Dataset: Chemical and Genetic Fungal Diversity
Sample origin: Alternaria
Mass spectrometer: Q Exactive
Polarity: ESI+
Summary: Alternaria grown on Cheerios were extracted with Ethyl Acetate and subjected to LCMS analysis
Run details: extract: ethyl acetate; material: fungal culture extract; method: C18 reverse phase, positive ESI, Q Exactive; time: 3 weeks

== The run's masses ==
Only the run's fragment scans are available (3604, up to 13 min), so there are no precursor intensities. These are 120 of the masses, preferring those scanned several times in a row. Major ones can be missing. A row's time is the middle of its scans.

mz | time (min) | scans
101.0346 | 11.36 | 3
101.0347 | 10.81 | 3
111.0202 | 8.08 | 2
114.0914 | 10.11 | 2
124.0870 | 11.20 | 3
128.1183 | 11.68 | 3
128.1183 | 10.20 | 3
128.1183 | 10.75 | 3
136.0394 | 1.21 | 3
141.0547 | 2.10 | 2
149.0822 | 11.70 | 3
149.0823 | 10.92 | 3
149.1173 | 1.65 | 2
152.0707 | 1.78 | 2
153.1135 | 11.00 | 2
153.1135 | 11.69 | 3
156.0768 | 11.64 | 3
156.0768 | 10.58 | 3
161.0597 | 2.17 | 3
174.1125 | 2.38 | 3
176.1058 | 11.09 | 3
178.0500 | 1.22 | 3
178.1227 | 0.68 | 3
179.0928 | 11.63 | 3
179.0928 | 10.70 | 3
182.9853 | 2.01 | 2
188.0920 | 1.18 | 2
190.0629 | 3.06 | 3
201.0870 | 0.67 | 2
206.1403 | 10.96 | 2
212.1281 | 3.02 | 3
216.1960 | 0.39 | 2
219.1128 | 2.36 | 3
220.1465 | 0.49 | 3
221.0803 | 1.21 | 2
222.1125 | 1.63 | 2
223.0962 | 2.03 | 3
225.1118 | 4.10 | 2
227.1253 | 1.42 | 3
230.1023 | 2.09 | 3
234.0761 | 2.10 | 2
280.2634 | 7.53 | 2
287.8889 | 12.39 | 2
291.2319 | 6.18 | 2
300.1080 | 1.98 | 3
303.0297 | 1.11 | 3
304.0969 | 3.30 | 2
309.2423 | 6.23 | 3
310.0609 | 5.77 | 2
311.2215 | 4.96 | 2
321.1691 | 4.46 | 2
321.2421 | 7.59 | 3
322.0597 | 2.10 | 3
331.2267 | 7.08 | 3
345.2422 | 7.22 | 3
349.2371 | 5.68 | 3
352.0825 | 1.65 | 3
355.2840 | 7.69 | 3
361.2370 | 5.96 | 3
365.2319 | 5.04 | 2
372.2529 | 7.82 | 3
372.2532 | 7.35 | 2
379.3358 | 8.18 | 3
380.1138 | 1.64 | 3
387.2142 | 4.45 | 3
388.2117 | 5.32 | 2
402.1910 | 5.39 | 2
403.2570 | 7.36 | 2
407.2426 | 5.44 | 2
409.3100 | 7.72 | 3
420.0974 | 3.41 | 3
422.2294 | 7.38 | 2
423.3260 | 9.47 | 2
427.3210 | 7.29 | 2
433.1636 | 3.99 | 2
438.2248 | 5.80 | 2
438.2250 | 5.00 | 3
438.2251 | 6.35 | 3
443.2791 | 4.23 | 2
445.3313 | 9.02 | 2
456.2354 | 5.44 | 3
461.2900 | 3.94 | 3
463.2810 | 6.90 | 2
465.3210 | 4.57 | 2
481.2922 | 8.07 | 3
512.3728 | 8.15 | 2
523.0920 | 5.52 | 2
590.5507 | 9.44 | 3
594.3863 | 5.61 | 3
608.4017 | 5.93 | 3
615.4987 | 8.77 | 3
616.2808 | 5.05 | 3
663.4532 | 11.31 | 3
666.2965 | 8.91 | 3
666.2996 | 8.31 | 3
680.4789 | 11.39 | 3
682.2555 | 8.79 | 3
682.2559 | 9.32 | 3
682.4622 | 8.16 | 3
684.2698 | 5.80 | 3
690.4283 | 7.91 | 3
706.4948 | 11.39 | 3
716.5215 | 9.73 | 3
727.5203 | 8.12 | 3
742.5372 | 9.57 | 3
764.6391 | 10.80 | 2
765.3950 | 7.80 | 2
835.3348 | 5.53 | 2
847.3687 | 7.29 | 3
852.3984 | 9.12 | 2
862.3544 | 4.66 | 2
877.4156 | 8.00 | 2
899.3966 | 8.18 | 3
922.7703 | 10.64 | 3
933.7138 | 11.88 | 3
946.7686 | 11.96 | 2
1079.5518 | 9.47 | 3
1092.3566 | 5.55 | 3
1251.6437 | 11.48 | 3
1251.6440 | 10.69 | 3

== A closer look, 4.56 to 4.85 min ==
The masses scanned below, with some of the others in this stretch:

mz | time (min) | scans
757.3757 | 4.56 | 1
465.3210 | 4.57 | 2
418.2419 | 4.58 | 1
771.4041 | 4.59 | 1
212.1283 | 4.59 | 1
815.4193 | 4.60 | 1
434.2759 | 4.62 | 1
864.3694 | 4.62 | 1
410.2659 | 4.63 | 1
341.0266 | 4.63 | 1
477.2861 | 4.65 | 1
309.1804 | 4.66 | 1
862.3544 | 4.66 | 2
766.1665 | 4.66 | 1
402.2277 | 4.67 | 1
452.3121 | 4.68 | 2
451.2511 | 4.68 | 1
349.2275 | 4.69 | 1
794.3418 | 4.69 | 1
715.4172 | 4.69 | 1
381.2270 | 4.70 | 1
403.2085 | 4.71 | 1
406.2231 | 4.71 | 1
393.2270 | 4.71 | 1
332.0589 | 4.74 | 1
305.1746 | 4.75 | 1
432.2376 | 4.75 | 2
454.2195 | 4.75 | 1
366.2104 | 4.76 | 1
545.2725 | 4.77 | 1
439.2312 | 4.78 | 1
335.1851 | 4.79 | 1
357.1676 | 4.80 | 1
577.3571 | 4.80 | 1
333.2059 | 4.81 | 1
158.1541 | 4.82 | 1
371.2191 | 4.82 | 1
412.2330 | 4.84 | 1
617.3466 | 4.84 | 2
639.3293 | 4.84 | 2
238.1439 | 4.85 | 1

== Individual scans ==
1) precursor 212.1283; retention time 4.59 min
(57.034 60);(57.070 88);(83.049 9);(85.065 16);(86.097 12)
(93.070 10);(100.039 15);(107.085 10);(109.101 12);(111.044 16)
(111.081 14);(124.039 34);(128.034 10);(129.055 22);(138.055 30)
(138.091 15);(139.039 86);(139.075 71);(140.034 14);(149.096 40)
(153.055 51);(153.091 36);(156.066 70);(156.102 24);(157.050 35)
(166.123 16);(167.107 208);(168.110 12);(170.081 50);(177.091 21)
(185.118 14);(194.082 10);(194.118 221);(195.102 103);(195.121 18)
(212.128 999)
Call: The ion is C11H18NO3+.
Peak assignments: 212.128 C11H18NO3+ precursor; 195.102 C11H15O3+ loss of NH3; 194.118 C11H16NO2+ loss of H2O; 185.118 C10H17O3+ loss of HCN; 177.091 C11H13O2+ loss of H2O + NH3; 170.081 C8H12NO3+ loss of C3H6; 167.107 C10H15O2+ loss of CH3NO; 166.123 C10H16NO+ loss of CH2O2; 156.102 C8H14NO2+ loss of C3H4O; 156.066 C7H10NO3+ loss of C4H8; 153.091 C9H13O2+ loss of C2H5NO; 153.055 C8H9O3+ loss of C3H9N; 149.096 C10H13O+ loss of CH5NO2; 140.034 C6H6NO3+ loss of C5H12; 139.075 C8H11O2+ loss of C3H7NO; 139.039 C7H7O3+ loss of C4H11N; 138.091 C8H12NO+ loss of C3H6O2; 138.055 C7H8NO2+ loss of C4H10O; 129.055 C6H9O3+ loss of C5H9N; 128.034 C5H6NO3+ loss of C6H12; 124.039 C6H6NO2+ loss of C5H12O; 111.081 C7H11O+ loss of C4H7NO2; 111.044 C6H7O2+ loss of C5H11NO; 109.101 C8H13+ loss of C3H5NO3; 107.085 C8H11+ loss of C3H7NO3; 100.039 C4H6NO2+ loss of C7H12O; 93.070 C7H9+ loss of C4H9NO3; 86.097 C5H12N+ loss of C6H6O3; 85.065 C5H9O+ loss of C6H9NO2; 83.049 C5H7O+ loss of C6H11NO2; 57.070 C4H9+ loss of C7H9NO3; 57.034 C3H5O+ loss of C8H13NO2

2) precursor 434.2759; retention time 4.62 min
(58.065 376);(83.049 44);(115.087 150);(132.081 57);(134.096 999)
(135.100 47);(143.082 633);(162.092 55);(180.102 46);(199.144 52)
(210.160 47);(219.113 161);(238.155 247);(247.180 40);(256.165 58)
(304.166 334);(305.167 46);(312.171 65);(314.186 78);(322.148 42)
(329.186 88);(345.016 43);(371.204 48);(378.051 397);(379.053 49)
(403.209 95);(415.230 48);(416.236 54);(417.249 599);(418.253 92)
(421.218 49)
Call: Likely formula C22H32N4O4 ([M+NH4]+, ion C22H36N5O4+). Likely class: Carboxylic acids and derivatives.
Peak assignments: 417.249 C22H33N4O4+ loss of NH3; 329.186 C19H25N2O3+ loss of C3H11N3O; 314.186 C18H24N3O2+ loss of C4H12N2O2; 304.166 C16H22N3O3+ loss of C6H14N2O; 256.165 C12H22N3O3+ loss of C10H14N2O; 247.180 C15H23N2O+ loss of C7H13N3O3; 238.155 C12H20N3O2+ loss of C10H16N2O2; 219.113 C12H15N2O2+; 210.160 C11H20N3O+; 199.144 C10H19N2O2+; 180.102 C10H14NO2+; 162.092 C10H12NO+; 143.082 C6H11N2O2+; 134.096 C9H12N+; 132.081 C9H10N+; 115.087 C5H11N2O+; 83.049 C5H7O+; 58.065 C3H8N+

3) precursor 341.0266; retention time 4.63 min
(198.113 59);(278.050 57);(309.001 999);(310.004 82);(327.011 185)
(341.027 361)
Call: Likely formula C15H10O8 ([M+Na]+, ion C15H10NaO8+).
Structure candidates for C15H10O8 [M+Na]+, most likely first: 0.24 Lateropyrone, COC(=O)c1oc(=O)c2c(O)c3c(=O)cc(C)oc3cc2c1O; 0.15 4-O-Carbomethoxylamellicolic anhydride, COC(=O)c1c(O)c2c3c(c(O)cc(O)c3c1C)C(=O)OC2=O; 0.61 not listed
Peak assignments: 341.027 C15H10NaO8+ precursor; 327.011 C14H8NaO8+ loss of CH2

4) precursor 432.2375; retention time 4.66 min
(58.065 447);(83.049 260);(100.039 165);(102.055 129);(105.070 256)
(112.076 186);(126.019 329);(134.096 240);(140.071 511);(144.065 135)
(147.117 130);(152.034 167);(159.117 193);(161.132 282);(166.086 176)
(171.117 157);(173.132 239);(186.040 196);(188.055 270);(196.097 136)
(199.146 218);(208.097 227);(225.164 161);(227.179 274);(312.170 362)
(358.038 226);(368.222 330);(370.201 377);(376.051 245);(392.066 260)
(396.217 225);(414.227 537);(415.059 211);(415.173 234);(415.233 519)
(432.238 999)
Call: The ion is C24H34NO6+.
Peak assignments: 432.238 C24H34NO6+ precursor; 414.227 C24H32NO5+ loss of H2O; 396.217 C24H30NO4+ loss of 2 H2O; 370.201 C22H28NO4+ loss of C2H6O2; 368.222 C23H30NO3+ loss of CH2O2 + H2O; 227.179 C17H23+; 225.164 C17H21+; 208.097 C11H14NO3+; 196.097 C10H14NO3+; 188.055 C7H10NO5+; 186.040 C7H8NO5+; 173.132 C13H17+; 171.117 C13H15+; 166.086 C9H12NO2+; 161.132 C12H17+; 159.117 C12H15+; 152.034 C7H6NO3+; 147.117 C11H15+; 144.065 C6H10NO3+; 140.071 C7H10NO2+; 134.096 C9H12N+; 126.019 C5H4NO3+; 112.076 C6H10NO+; 105.070 C8H9+; 102.055 C4H8NO2+; 100.039 C4H6NO2+; 83.049 C5H7O+; 58.065 C3H8N+

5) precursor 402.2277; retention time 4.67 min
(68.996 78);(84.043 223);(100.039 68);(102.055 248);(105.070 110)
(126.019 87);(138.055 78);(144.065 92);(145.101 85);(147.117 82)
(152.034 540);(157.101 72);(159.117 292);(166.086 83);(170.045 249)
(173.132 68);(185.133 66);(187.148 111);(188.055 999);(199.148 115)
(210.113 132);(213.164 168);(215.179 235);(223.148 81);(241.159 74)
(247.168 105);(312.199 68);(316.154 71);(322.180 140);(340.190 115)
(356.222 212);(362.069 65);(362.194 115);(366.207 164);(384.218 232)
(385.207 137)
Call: The ion is C23H32NO5+.
Peak assignments: 384.218 C23H30NO4+ loss of H2O; 366.207 C23H28NO3+ loss of 2 H2O; 356.222 C22H30NO3+ loss of CH2O2; 340.190 C21H26NO3+ loss of C2H6O2; 322.180 C21H24NO2+; 316.154 C18H22NO4+ loss of C5H10O; 241.159 C17H21O+ loss of C6H11NO4; 223.148 C17H19+ loss of C6H13NO5; 215.179 C16H23+ loss of C7H9NO5; 213.164 C16H21+ loss of C7H11NO5; 210.113 C11H16NO3+ loss of C12H16O2; 199.148 C15H19+; 188.055 C7H10NO5+; 187.148 C14H19+; 185.133 C14H17+; 173.132 C13H17+; 170.045 C7H8NO4+; 166.086 C9H12NO2+; 159.117 C12H15+; 157.101 C12H13+; 152.034 C7H6NO3+; 147.117 C11H15+; 145.101 C11H13+; 144.065 C6H10NO3+; 138.055 C7H8NO2+; 126.019 C5H4NO3+; 105.070 C8H9+; 102.055 C4H8NO2+; 100.039 C4H6NO2+; 68.996 C3HO2+

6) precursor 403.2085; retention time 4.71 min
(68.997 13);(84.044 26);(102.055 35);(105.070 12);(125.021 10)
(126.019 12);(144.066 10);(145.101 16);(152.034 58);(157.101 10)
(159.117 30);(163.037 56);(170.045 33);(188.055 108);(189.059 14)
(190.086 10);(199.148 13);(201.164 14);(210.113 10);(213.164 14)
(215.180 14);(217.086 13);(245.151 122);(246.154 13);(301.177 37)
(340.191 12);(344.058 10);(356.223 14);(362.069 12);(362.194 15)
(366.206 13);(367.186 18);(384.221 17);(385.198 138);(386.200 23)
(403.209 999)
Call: Likely formula C21H32O6 ([M+Na]+, ion C21H32NaO6+).
Peak assignments: 403.209 C21H32NaO6+ precursor; 385.198 C21H30NaO5+ loss of H2O; 301.177 C17H26NaO3+ loss of C4H6O3; 245.151 C14H22NaO2+ loss of C7H10O4; 217.086 C13H13O3+; 215.180 C16H23+ loss of C5H9NaO6; 213.164 C16H21+ loss of C5H11NaO6; 201.164 C15H21+; 199.148 C15H19+; 163.037 C7H8NaO3+; 159.117 C12H15+; 157.101 C12H13+; 145.101 C11H13+; 125.021 C4H6NaO3+; 105.070 C8H9+; 68.997 C3HO2+

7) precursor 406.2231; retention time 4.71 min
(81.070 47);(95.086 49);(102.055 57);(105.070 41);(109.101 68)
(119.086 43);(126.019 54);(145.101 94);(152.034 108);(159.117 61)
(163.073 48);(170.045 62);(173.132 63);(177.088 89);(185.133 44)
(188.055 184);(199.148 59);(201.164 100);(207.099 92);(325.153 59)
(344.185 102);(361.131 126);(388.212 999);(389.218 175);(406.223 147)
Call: Likely formula C22H31NO6 ([M+H]+, ion C22H32NO6+).
Peak assignments: 406.223 C22H32NO6+ precursor; 389.218 C22H31NO5+•; 388.212 C22H30NO5+ loss of H2O; 344.185 C20H26NO4+ loss of C2H6O2; 201.164 C15H21+; 199.148 C15H19+; 188.055 C7H10NO5+; 185.133 C14H17+; 173.132 C13H17+; 170.045 C7H8NO4+; 159.117 C12H15+; 152.034 C7H6NO3+; 145.101 C11H13+; 126.019 C5H4NO3+; 119.086 C9H11+; 109.101 C8H13+; 105.070 C8H9+; 102.055 C4H8NO2+; 95.086 C7H11+; 81.070 C6H9+

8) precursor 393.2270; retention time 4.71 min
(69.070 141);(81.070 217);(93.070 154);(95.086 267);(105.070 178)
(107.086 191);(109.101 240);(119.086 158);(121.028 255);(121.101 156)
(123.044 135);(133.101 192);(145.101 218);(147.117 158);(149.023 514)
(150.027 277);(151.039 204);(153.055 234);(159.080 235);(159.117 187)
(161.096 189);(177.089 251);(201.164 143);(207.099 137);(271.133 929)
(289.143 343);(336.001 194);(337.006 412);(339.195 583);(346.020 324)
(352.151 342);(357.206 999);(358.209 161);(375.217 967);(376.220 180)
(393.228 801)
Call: Likely formula C22H32O6 ([M+H]+, ion C22H33O6+). Likely class: Prenol lipids.
Peak assignments: 393.228 C22H33O6+ precursor; 375.217 C22H31O5+ loss of H2O; 357.206 C22H29O4+ loss of 2 H2O; 339.195 C22H27O3+ loss of 3 H2O; 289.143 C17H21O4+ loss of C5H12O2; 201.164 C15H21+ loss of C7H12O6; 161.096 C11H13O+; 159.117 C12H15+; 159.080 C11H11O+; 153.055 C8H9O3+; 151.039 C8H7O3+; 149.023 C8H5O3+; 147.117 C11H15+; 145.101 C11H13+; 133.101 C10H13+; 123.044 C7H7O2+; 121.101 C9H13+; 121.028 C7H5O2+; 119.086 C9H11+; 109.101 C8H13+; 107.086 C8H11+; 105.070 C8H9+; 95.086 C7H11+; 93.070 C7H9+; 81.070 C6H9+; 69.070 C5H9+

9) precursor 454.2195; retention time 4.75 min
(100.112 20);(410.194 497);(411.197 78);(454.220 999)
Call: Likely formula C24H33NO6 ([M+Na]+, ion C24H33NNaO6+).
Peak assignments: 454.220 C24H33NNaO6+ precursor; 410.194 C22H29NNaO5+ loss of C2H4O; 100.112 C6H14N+

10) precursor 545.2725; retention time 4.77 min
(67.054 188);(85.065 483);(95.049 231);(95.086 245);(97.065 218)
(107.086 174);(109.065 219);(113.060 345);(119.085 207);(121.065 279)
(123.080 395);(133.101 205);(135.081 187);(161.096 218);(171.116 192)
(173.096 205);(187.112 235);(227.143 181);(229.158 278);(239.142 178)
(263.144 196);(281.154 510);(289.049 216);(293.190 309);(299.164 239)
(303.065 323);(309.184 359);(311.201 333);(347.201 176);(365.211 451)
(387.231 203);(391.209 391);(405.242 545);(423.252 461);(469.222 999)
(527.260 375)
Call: The ion is C30H41O9+.
Peak assignments: 469.222 C27H33O7+ loss of C3H8O2; 423.252 C27H35O4+ loss of C3H6O5; 405.242 C27H33O3+ loss of C3H8O6; 387.231 C27H31O2+; 365.211 C24H29O3+ loss of C6H12O6; 347.201 C24H27O2+ loss of C6H14O7; 311.201 C21H27O2+; 309.184 C21H25O2+; 299.164 C19H23O3+; 293.190 C21H25O+; 281.154 C19H21O2+; 239.142 C17H19O+; 229.158 C16H21O+; 227.143 C16H19O+; 187.112 C13H15O+; 173.096 C12H13O+; 171.116 C13H15+; 161.096 C11H13O+; 135.081 C9H11O+; 133.101 C10H13+; 123.080 C8H11O+; 121.065 C8H9O+; 119.085 C9H11+; 113.060 C6H9O2+; 109.065 C7H9O+; 107.086 C8H11+; 97.065 C6H9O+; 95.086 C7H11+; 95.049 C6H7O+; 85.065 C5H9O+; 67.054 C5H7+

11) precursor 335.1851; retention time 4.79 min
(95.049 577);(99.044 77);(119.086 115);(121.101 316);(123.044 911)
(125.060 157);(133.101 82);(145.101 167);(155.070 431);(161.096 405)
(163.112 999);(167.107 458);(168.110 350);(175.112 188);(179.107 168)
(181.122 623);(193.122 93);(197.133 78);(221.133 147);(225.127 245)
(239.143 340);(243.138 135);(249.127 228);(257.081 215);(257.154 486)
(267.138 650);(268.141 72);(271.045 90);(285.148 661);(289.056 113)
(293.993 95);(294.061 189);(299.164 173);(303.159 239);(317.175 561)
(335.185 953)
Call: The ion is C19H27O5+.
Peak assignments: 335.185 C19H27O5+ precursor; 317.175 C19H25O4+ loss of H2O; 303.159 C18H23O4+ loss of CH4O; 299.164 C19H23O3+ loss of 2 H2O; 285.148 C18H21O3+; 267.138 C18H19O2+; 257.154 C17H21O2+ loss of C2H6O3; 249.127 C18H17O+; 243.138 C16H19O2+ loss of C3H8O3; 239.143 C17H19O+; 225.127 C16H17O+; 221.133 C17H17+; 197.133 C15H17+ loss of C4H10O5; 193.122 C12H17O2+ loss of C7H10O3; 181.122 C11H17O2+ loss of C8H10O3; 179.107 C11H15O2+ loss of C8H12O3; 175.112 C12H15O+ loss of C7H12O4; 167.107 C10H15O2+ loss of C9H12O3; 163.112 C11H15O+ loss of C8H12O4; 161.096 C11H13O+ loss of C8H14O4; 155.070 C8H11O3+ loss of C11H16O2; 145.101 C11H13+ loss of C8H14O5; 133.101 C10H13+; 125.060 C7H9O2+; 123.044 C7H7O2+; 121.101 C9H13+; 119.086 C9H11+; 99.044 C5H7O2+; 95.049 C6H7O+

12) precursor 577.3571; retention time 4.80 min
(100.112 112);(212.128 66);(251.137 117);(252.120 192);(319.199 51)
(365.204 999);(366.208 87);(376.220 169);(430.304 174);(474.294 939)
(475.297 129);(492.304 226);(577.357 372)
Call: Likely formula C28H50N4O7 ([M+Na]+, ion C28H50N4NaO7+).
Peak assignments: 577.357 C28H50N4NaO7+ precursor; 492.304 C24H43N3NaO6+ loss of C4H7NO; 474.294 C24H41N3NaO5+ loss of C4H9NO2; 430.304 C23H41N3NaO3+ loss of C5H9NO4; 376.220 C18H31N3NaO4+; 252.120 C11H19NNaO4+; 251.137 C11H20N2NaO3+; 212.128 C11H18NO3+; 100.112 C6H14N+

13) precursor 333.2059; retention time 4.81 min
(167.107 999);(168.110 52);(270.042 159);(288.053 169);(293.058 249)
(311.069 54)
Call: The ion is C20H29O4+.
Peak assignments: 167.107 C10H15O2+ loss of C10H14O2

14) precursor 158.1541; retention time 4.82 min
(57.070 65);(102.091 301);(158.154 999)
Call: Likely formula C9H19NO ([M+H]+, ion C9H20NO+).
Peak assignments: 158.154 C9H20NO+ precursor; 102.091 C5H12NO+ loss of C4H8; 57.070 C4H9+ loss of C5H11NO

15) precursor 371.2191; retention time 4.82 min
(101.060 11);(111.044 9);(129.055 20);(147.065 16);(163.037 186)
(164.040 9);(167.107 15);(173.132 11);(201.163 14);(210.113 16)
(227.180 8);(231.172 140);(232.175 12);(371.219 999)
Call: Likely formula C21H32O4 ([M+Na]+, ion C21H32NaO4+).
Peak assignments: 371.219 C21H32NaO4+ precursor; 231.172 C14H24NaO+ loss of C7H8O3; 227.180 C17H23+ loss of C4H9NaO4; 201.163 C15H21+ loss of C6H11NaO4; 173.132 C13H17+ loss of C8H15NaO4; 167.107 C10H15O2+; 163.037 C7H8NaO3+; 147.065 C6H11O4+; 129.055 C6H9O3+; 111.044 C6H7O2+; 101.060 C5H9O2+

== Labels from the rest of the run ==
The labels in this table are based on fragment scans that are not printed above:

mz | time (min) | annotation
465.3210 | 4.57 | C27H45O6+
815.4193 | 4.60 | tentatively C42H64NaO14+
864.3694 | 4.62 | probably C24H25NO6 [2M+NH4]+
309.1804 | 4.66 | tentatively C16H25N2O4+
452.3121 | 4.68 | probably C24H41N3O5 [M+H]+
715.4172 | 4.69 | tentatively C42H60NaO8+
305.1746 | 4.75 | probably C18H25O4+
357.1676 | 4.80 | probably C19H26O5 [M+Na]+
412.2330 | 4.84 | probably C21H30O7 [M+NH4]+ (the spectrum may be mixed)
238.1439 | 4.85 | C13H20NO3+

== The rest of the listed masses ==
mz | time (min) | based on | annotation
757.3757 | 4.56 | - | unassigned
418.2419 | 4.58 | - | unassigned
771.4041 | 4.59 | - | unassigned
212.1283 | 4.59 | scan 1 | C11H18NO3+
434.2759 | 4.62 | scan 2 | probably C22H32N4O4 [M+NH4]+
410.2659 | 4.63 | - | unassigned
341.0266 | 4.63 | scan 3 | probably C15H10O8 [M+Na]+
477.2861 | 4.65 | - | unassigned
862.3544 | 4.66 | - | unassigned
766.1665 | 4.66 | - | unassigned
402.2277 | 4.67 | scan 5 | C23H32NO5+
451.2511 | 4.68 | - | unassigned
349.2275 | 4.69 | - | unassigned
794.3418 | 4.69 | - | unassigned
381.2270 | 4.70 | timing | probably [M+H]+ of the molecule that gives 403.2085 (C21H32O6)
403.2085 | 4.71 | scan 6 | probably C21H32O6 [M+Na]+
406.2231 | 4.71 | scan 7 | probably C22H31NO6 [M+H]+
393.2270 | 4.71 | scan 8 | probably C22H32O6 [M+H]+
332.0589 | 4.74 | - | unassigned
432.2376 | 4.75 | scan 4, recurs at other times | C24H34NO6+ (perhaps background, or a peak's tail)
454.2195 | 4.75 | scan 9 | probably C24H33NO6 [M+Na]+
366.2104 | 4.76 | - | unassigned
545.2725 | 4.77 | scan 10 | C30H41O9+
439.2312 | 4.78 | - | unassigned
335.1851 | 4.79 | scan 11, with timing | probably [M+H]+ of the molecule that gives 357.1676 (C19H26O5)
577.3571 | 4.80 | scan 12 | probably C28H50N4O7 [M+Na]+
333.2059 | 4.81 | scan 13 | C20H29O4+
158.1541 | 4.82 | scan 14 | probably C9H19NO [M+H]+
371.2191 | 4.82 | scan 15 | probably C21H32O4 [M+Na]+
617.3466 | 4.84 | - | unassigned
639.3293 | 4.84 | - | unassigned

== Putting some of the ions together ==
- At 4.71 min, 2 masses probably come from one molecule, C21H32O6: 403.2085 [M+Na]+ and 381.2270 [M+H]+.
- At 4.80 min, 2 masses probably come from one molecule, C19H26O5: 357.1676 [M+Na]+ and 335.1851 [M+H]+.